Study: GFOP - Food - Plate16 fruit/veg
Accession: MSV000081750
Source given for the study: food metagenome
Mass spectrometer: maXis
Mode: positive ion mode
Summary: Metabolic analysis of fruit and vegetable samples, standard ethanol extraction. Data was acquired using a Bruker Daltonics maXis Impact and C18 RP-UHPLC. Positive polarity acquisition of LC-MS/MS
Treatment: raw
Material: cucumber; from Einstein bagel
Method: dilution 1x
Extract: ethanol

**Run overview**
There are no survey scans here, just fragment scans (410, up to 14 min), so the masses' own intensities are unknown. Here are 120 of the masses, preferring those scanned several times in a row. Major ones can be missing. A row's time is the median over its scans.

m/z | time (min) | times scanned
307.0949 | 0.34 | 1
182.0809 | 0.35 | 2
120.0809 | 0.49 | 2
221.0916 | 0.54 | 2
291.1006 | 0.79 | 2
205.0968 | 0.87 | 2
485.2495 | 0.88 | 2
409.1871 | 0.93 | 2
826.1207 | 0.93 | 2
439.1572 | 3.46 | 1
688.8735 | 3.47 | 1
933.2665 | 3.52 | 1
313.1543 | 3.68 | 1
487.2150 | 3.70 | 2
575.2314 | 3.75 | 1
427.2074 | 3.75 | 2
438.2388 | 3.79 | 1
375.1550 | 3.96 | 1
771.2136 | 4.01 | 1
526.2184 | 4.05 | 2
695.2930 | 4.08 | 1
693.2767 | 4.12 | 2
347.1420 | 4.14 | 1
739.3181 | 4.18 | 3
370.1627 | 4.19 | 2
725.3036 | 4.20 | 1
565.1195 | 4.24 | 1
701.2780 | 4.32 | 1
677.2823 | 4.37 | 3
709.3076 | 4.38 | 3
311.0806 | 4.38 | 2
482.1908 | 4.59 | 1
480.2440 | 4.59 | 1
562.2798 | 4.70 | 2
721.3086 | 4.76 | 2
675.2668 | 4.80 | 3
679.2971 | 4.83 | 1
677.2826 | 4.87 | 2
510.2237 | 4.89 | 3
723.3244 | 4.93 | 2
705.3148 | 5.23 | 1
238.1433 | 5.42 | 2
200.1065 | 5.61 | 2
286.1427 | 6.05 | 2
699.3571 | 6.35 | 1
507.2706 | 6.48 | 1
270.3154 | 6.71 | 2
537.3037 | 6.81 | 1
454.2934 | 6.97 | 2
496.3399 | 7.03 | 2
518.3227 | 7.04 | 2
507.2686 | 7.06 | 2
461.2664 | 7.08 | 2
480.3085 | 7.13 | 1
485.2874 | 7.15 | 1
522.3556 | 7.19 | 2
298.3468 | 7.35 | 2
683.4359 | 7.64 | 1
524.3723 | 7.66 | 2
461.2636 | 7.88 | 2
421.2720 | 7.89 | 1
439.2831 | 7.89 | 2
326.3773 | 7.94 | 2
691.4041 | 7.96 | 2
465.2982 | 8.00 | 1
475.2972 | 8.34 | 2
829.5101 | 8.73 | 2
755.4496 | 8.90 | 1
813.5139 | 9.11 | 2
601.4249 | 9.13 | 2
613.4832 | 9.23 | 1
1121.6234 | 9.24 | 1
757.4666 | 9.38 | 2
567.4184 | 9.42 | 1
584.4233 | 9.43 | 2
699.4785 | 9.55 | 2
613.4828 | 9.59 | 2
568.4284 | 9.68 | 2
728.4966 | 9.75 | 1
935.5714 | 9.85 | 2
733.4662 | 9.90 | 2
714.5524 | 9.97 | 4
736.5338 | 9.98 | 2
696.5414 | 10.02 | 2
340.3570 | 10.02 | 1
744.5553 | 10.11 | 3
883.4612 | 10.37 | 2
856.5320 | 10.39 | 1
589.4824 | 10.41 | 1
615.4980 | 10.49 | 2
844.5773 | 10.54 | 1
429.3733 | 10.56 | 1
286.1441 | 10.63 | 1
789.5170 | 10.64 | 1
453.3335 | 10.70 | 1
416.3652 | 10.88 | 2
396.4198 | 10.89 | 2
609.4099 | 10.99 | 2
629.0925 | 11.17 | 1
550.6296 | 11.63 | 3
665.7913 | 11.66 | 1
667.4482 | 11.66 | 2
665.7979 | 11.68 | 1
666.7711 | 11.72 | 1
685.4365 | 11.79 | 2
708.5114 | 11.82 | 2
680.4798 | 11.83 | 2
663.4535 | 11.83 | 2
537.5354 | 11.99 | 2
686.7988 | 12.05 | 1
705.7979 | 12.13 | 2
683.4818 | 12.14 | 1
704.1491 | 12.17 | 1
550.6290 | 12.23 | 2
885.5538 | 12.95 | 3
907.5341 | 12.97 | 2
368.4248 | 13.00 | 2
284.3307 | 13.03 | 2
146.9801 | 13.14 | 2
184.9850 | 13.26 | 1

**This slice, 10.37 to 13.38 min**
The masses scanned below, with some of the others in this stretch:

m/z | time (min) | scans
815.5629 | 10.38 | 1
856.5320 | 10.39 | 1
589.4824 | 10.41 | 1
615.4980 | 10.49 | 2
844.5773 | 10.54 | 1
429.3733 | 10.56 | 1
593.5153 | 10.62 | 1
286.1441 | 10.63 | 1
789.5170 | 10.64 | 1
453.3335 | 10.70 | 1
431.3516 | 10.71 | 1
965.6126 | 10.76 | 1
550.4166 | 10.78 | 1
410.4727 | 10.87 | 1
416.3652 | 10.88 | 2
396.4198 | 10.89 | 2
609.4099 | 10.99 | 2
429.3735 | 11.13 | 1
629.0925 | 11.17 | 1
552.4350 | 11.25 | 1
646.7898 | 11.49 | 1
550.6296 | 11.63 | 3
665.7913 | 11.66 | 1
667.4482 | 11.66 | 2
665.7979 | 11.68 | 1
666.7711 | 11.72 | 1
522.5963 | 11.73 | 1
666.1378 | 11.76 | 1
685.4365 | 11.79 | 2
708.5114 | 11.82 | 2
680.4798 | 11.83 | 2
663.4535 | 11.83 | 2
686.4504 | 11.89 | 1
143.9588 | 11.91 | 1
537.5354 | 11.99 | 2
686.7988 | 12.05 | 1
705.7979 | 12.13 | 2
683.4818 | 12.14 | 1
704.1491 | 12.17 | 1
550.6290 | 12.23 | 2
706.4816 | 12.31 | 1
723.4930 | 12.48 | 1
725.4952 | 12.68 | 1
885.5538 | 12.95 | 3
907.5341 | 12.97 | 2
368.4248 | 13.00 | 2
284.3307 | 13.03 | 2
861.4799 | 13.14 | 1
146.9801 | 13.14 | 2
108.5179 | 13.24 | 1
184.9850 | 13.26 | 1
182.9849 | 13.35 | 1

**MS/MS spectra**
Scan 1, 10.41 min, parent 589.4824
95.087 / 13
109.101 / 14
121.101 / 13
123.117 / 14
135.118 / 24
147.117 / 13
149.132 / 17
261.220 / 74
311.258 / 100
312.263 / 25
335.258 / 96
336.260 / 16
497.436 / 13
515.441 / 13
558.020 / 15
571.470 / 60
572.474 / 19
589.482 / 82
The ion is C37H65O5+. Likely class: Glycerolipids.
Peaks:
109.101 = C8H13+
121.101 = C9H13+
123.117 = C9H15+
135.118 = C10H15+
147.117 = C11H15+
149.132 = C11H17+
261.220 = C18H29O+
311.258 = C19H35O3+
335.258 = C21H35O3+
497.436 = C34H57O2+ loss of C3H8O3
571.470 = C37H63O4+ loss of H2O
589.482 = precursor

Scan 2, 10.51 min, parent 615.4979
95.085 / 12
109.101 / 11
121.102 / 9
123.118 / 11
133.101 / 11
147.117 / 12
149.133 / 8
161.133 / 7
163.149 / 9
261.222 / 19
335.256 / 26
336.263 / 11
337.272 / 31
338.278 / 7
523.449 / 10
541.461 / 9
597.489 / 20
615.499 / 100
Best ion formula, uncertain: C39H67O5+.
Peaks:
95.085 = C7H11+
109.101 = C8H13+
123.118 = C9H15+
133.101 = C10H13+
147.117 = C11H15+
149.133 = C11H17+
161.133 = C12H17+
163.149 = C12H19+
261.222 = C18H29O+
335.256 = C21H35O3+
337.272 = C21H37O3+
523.449 = C36H59O2+ loss of C3H8O3
541.461 = C36H61O3+ loss of C3H6O2
597.489 = C39H65O4+ loss of H2O
615.499 = precursor

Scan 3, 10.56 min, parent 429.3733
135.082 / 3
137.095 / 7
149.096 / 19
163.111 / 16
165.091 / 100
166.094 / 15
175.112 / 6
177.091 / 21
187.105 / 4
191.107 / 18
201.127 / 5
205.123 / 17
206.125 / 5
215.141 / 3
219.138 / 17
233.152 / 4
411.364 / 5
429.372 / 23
The ion is C29H49O2+. Likely class: Prenol lipids.
Peaks:
137.095 = C9H13O+
149.096 = C10H13O+
163.111 = C11H15O+
165.091 = C10H13O2+
175.112 = C12H15O+
177.091 = C11H13O2+
191.107 = C12H15O2+
201.127 = C14H17O+
205.123 = C13H17O2+
219.138 = C14H19O2+
411.364 = C29H47O+ loss of H2O
429.372 = precursor

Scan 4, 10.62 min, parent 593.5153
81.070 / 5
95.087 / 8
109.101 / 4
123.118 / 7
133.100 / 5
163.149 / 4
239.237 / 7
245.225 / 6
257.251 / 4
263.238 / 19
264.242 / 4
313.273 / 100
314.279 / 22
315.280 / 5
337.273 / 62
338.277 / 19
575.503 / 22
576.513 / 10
Best ion formula, uncertain: C37H69O5+.
Peaks:
81.070 = C6H9+
109.101 = C8H13+
133.100 = C10H13+
239.237 = C16H31O+
245.225 = C18H29+
263.238 = C18H31O+
313.273 = C19H37O3+
337.273 = C21H37O3+
575.503 = C37H67O4+ loss of H2O
576.513 = C37H68O4+•

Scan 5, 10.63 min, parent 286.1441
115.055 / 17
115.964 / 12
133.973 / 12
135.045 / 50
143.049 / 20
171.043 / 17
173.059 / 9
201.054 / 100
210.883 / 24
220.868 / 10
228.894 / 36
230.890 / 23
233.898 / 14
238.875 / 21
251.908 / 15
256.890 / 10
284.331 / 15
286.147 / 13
The ion is C17H20NO3+.

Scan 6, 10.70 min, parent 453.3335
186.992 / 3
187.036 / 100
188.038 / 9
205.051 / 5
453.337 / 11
Best ion formula, uncertain: C28H46NaO3+.
Candidates for C28H46O3 [M+Na]+, with the chance of each:
Cc1c(O)cc2c(c1C=O)OC(C)(CCCC(C)CCCC(C)CCCC(C)C)CC2, p=0.11
Cc1cc(O)c(C=O)c2c1OC(C)(CCCC(C)CCCC(C)CCCC(C)C)CC2, p=0.10
CC(=O)c1c(O)ccc2c1OC(C)(CCCC(C)CCCC(C)CCCC(C)C)CC2, p=0.06
CC(=O)c1cc2c(cc1O)OC(C)(CCCC(C)CCCC(C)CCCC(C)C)CC2, p=0.04
something else, p=0.69
Peaks:
187.036 = C9H8NaO3+
453.337 = precursor

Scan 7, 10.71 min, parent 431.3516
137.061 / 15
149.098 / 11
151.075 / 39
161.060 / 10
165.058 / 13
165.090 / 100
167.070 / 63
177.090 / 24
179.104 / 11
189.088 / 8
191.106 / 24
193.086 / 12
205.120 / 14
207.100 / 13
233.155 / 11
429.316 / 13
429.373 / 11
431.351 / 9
Unassigned.

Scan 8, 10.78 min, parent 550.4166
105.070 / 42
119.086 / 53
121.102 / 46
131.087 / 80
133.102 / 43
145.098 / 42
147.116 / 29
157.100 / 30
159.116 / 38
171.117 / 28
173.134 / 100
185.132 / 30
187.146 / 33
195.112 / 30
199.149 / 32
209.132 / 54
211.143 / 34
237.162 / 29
Low-mass fragments fit 171.117 C13H15+, 159.116 C12H15+, 157.100 C12H13+, 147.116 C11H15+, 121.102 C9H13+, 119.086 C9H11+, 105.070 C8H9+.

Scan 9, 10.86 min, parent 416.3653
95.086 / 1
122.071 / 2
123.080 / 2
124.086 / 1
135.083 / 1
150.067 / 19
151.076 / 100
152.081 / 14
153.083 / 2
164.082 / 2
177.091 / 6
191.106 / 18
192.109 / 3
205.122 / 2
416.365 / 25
Ranked ion formulas (unconfirmed): C24H51NO2P+, score 0.13.

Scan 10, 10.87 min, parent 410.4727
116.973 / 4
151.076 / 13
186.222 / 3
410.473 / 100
Best ion formula, uncertain: C28H60N+.

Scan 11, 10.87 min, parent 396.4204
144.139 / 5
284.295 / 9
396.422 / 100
Best ion formula, uncertain: C26H54NO+. This scan alone may not settle the call.
Candidates for C26H53NO [M+H]+, with the chance of each:
N-octadecyloctanamide, CCCCCCCCCCCCCCCCCCNC(=O)CCCCCCC, p=0.15
something else, p=0.85
Peaks:
144.139 = C8H18NO+
284.295 = C18H38NO+
396.422 = precursor

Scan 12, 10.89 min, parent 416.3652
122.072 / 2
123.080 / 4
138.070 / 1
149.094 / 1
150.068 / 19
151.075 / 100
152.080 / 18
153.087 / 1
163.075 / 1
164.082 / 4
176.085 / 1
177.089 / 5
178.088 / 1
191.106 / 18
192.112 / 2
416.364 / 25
Ranked ion formulas (unconfirmed): C24H51NO2P+, score 0.14.

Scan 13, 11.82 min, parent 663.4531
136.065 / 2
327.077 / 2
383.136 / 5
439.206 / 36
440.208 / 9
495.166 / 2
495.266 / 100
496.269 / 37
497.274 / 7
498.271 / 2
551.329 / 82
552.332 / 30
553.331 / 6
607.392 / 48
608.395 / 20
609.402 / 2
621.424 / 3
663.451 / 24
Level 2: Tris(2,4-di-tert-butylphenyl)phosphate | C42H63O4P | [M+H]+ | CC(C)(C)c1ccc(OP(=O)(Oc2ccc(C(C)(C)C)cc2C(C)(C)C)Oc2ccc(C(C)(C)C)cc2C(C)(C)C)c(C(C)(C)C)c1. Class: Organic acids and derivatives / Organic phosphoric acids and derivatives.
Peaks:
327.077 = C18H16O4P+
439.206 = C26H32O4P+
495.266 = C30H40O4P+
551.329 = C34H48O4P+
607.392 = C38H56O4P+ loss of C4H8
663.451 = precursor

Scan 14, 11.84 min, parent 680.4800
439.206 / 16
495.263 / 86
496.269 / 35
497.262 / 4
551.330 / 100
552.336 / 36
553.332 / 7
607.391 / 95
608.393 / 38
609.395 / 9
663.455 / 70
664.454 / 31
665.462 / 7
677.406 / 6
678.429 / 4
Appears at about the same time as scan 13, and together they fit one molecule, C42H63O4P, as [M+H]+ there and [M+NH4]+ here. [M+NH4]+ of C42H63O4P, probably Tris(2,4-di-tert-butylphenyl)phosphate, CC(C)(C)c1ccc(OP(=O)(Oc2ccc(C(C)(C)C)cc2C(C)(C)C)Oc2ccc(C(C)(C)C)cc2C(C)(C)C)c(C(C)(C)C)c1. Likely class: Organic phosphoric acids and derivatives.
Candidates for C42H63O4P [M+NH4]+, with the chance of each:
Tris(2,4-di-tert-butylphenyl)phosphate, CC(C)(C)c1ccc(OP(=O)(Oc2ccc(C(C)(C)C)cc2C(C)(C)C)Oc2ccc(C(C)(C)C)cc2C(C)(C)C)c(C(C)(C)C)c1, p=0.80
something else, p=0.20
Peaks:
439.206 = C26H32O4P+
495.263 = C30H40O4P+
551.330 = C34H48O4P+
607.391 = C38H56O4P+ loss of C4H11N
663.455 = C42H64O4P+ loss of NH3

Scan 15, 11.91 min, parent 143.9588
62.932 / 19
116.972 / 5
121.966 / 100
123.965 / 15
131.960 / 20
Reads as inorganic or metal-containing ion.

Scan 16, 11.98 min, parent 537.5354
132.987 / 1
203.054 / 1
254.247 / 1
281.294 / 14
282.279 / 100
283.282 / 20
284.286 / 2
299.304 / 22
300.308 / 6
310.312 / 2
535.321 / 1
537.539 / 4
[M+H]+ of C34H68N2O2; a weak lead is N-[2-(hexadecanoylamino)ethyl]hexadecanamide, CCCCCCCCCCCCCCCC(=O)NCCNC(=O)CCCCCCCCCCCCCCC or something close to it. Likely class: Fatty Acyls.
Peaks:
281.294 = C18H37N2+
282.279 = C18H36NO+
299.304 = C18H39N2O+
537.539 = precursor

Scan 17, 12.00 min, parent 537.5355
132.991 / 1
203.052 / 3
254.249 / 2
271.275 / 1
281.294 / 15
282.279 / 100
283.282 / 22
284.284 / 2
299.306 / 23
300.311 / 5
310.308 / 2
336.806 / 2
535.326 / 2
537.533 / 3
[M+H]+ of C34H68N2O2; a weak lead is N-[2-(hexadecanoylamino)ethyl]hexadecanamide, CCCCCCCCCCCCCCCC(=O)NCCNC(=O)CCCCCCCCCCCCCCC or something close to it. Likely class: Fatty Acyls.
Peaks:
281.294 = C18H37N2+
282.279 = C18H36NO+
299.306 = C18H39N2O+
537.533 = precursor

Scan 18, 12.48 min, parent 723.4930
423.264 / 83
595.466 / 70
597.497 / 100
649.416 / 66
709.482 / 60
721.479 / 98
The ion is C39H73NaO8P+. This scan alone may not settle the call.

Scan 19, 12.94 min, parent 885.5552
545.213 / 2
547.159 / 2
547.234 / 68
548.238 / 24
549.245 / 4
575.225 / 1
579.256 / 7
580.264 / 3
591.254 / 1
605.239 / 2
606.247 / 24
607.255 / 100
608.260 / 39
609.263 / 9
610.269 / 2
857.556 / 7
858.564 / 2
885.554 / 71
Ion C55H73N4O6+, likely [M+H]+ of C55H72N4O6; structure open. Likely class: Tetrapyrroles and derivatives.
Peaks:
547.234 = C33H31N4O4+
606.247 = C35H34N4O6+•
607.255 = C35H35N4O6+
857.556 = C54H73N4O5+ loss of CO
885.554 = precursor

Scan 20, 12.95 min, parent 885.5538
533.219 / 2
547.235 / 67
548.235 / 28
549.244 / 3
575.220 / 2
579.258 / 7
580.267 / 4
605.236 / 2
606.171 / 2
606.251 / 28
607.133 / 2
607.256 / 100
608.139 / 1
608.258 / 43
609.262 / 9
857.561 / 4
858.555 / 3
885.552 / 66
Ion C55H73N4O6+, likely [M+H]+ of C55H72N4O6; structure open. Likely class: Tetrapyrroles and derivatives.
Peaks:
547.235 = C33H31N4O4+
579.258 = C34H35N4O5+
580.267 = C36H38NO6+
606.251 = C35H34N4O6+•
607.256 = C35H35N4O6+
857.561 = C54H73N4O5+ loss of CO
885.552 = precursor

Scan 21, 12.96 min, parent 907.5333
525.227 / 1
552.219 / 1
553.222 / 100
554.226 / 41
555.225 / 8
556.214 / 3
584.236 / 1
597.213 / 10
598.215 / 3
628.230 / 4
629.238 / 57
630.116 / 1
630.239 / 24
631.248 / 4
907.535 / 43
Comes out with scan 19, and together they fit one molecule, C55H72N4O6, as [M+H]+ there and [M+Na]+ here. The ion is then C55H72N4NaO6+.
Candidates for C55H72N4O6 [M+Na]+, with the chance of each:
Pheophytin-b, C=Cc1c(C)c2cc3nc(c4c5[nH]c(cc6nc(cc1[nH]2)C(C=O)=C6CC)c(C)c5C(=O)C4C(=O)OC)C(CCC(=O)OCC=C(C)CCCC(C)CCCC(C)CCCC(C)C)C3C, p=0.13
something else, p=0.87
Peaks:
597.213 = C34H30N4NaO5+
907.535 = precursor

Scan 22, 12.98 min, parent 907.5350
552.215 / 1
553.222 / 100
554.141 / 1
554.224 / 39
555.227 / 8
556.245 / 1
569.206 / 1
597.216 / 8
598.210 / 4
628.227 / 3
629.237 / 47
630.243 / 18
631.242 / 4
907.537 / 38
Elutes with scan 19, and the two masses fit one molecule, C55H72N4O6, as [M+H]+ there and [M+Na]+ here. The ion is then C55H72N4NaO6+.
Candidates for C55H72N4O6 [M+Na]+, with the chance of each:
Pheophytin-b, C=Cc1c(C)c2cc3nc(c4c5[nH]c(cc6nc(cc1[nH]2)C(C=O)=C6CC)c(C)c5C(=O)C4C(=O)OC)C(CCC(=O)OCC=C(C)CCCC(C)CCCC(C)CCCC(C)C)C3C, p=0.13
something else, p=0.87

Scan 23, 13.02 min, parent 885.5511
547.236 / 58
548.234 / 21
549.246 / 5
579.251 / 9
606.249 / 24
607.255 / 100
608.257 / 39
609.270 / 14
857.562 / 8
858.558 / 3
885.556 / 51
Ion C55H73N4O6+, likely [M+H]+ of C55H72N4O6; structure open. Likely class: Tetrapyrroles and derivatives.
Peaks:
547.236 = C33H31N4O4+
579.251 = C35H35N2O6+
606.249 = C35H34N4O6+•
607.255 = C35H35N4O6+
609.270 = C35H37N4O6+
857.562 = C54H73N4O5+ loss of CO
885.556 = precursor

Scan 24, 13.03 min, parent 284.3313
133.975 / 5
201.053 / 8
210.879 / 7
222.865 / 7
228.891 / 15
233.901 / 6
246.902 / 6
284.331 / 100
Best ion formula, uncertain: C19H42N+.

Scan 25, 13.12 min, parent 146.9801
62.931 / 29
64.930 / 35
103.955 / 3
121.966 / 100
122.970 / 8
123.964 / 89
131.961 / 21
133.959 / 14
Reads as inorganic or metal-containing ion.

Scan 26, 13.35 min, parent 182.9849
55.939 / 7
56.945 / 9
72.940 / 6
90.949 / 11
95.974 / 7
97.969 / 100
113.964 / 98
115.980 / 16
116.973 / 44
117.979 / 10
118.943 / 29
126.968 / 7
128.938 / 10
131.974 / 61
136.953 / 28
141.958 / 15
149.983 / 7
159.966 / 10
Reads as inorganic or metal-containing ion.

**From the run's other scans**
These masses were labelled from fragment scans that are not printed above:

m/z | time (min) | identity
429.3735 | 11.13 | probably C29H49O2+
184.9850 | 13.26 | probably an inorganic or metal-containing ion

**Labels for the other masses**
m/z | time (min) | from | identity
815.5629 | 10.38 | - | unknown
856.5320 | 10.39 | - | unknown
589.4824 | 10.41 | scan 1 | C37H65O5+
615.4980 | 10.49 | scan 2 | tentatively C39H67O5+
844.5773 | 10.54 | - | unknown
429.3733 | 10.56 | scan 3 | C29H49O2+
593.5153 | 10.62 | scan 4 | tentatively C37H69O5+
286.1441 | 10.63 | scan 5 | probably C17H20NO3+
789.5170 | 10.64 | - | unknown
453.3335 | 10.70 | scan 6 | tentatively C28H46NaO3+
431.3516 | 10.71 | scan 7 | unknown
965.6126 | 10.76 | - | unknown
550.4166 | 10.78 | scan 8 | unknown
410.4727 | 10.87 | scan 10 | tentatively C28H60N+
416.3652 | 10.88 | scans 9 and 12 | unknown
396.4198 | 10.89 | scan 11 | tentatively C26H54NO+
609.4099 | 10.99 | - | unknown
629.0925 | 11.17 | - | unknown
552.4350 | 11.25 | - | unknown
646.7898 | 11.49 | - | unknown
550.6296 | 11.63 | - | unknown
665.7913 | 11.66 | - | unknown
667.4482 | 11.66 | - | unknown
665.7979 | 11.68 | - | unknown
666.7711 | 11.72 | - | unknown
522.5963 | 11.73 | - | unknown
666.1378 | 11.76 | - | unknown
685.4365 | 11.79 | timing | probably [M+Na]+ of the molecule that gives 663.4535 (putatively Tris(2,4-di-tert-butylphenyl)phosphate), usually a lab contaminant
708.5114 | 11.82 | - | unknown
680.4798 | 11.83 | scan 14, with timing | probably [M+NH4]+ of the molecule that gives 663.4535 (putatively Tris(2,4-di-tert-butylphenyl)phosphate), usually a lab contaminant
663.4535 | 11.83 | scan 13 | putatively Tris(2,4-di-tert-butylphenyl)phosphate, C42H63O4P [M+H]+, usually a lab contaminant
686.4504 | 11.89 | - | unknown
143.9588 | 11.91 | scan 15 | probably an inorganic or metal-containing ion
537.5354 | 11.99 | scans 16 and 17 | tentatively N-[2-(hexadecanoylamino)ethyl]hexadecanamide or an isomer, C34H68N2O2 [M+H]+, usually a lab contaminant
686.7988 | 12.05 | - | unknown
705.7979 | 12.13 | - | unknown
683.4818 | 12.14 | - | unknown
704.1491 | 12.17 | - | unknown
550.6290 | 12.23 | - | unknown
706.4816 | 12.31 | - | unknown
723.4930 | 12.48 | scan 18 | probably C39H73NaO8P+
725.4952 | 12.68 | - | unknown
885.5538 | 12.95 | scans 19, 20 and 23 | probably C55H72N4O6 [M+H]+
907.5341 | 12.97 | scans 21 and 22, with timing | probably [M+Na]+ of the molecule that gives 885.5538 (C55H72N4O6)
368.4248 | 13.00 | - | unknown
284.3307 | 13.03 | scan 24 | tentatively C19H42N+
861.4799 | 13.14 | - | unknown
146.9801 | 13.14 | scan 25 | probably an inorganic or metal-containing ion
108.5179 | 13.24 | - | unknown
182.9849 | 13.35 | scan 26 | probably an inorganic or metal-containing ion

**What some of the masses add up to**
- At 11.83 min, 3 masses probably come from one molecule, putatively Tris(2,4-di-tert-butylphenyl)phosphate (C42H63O4P), usually a lab contaminant: 663.4535 [M+H]+, 685.4365 [M+Na]+ and 680.4798 [M+NH4]+.
- At 12.95 min, 2 masses probably come from one molecule, C55H72N4O6: 885.5538 [M+H]+ and 907.5341 [M+Na]+.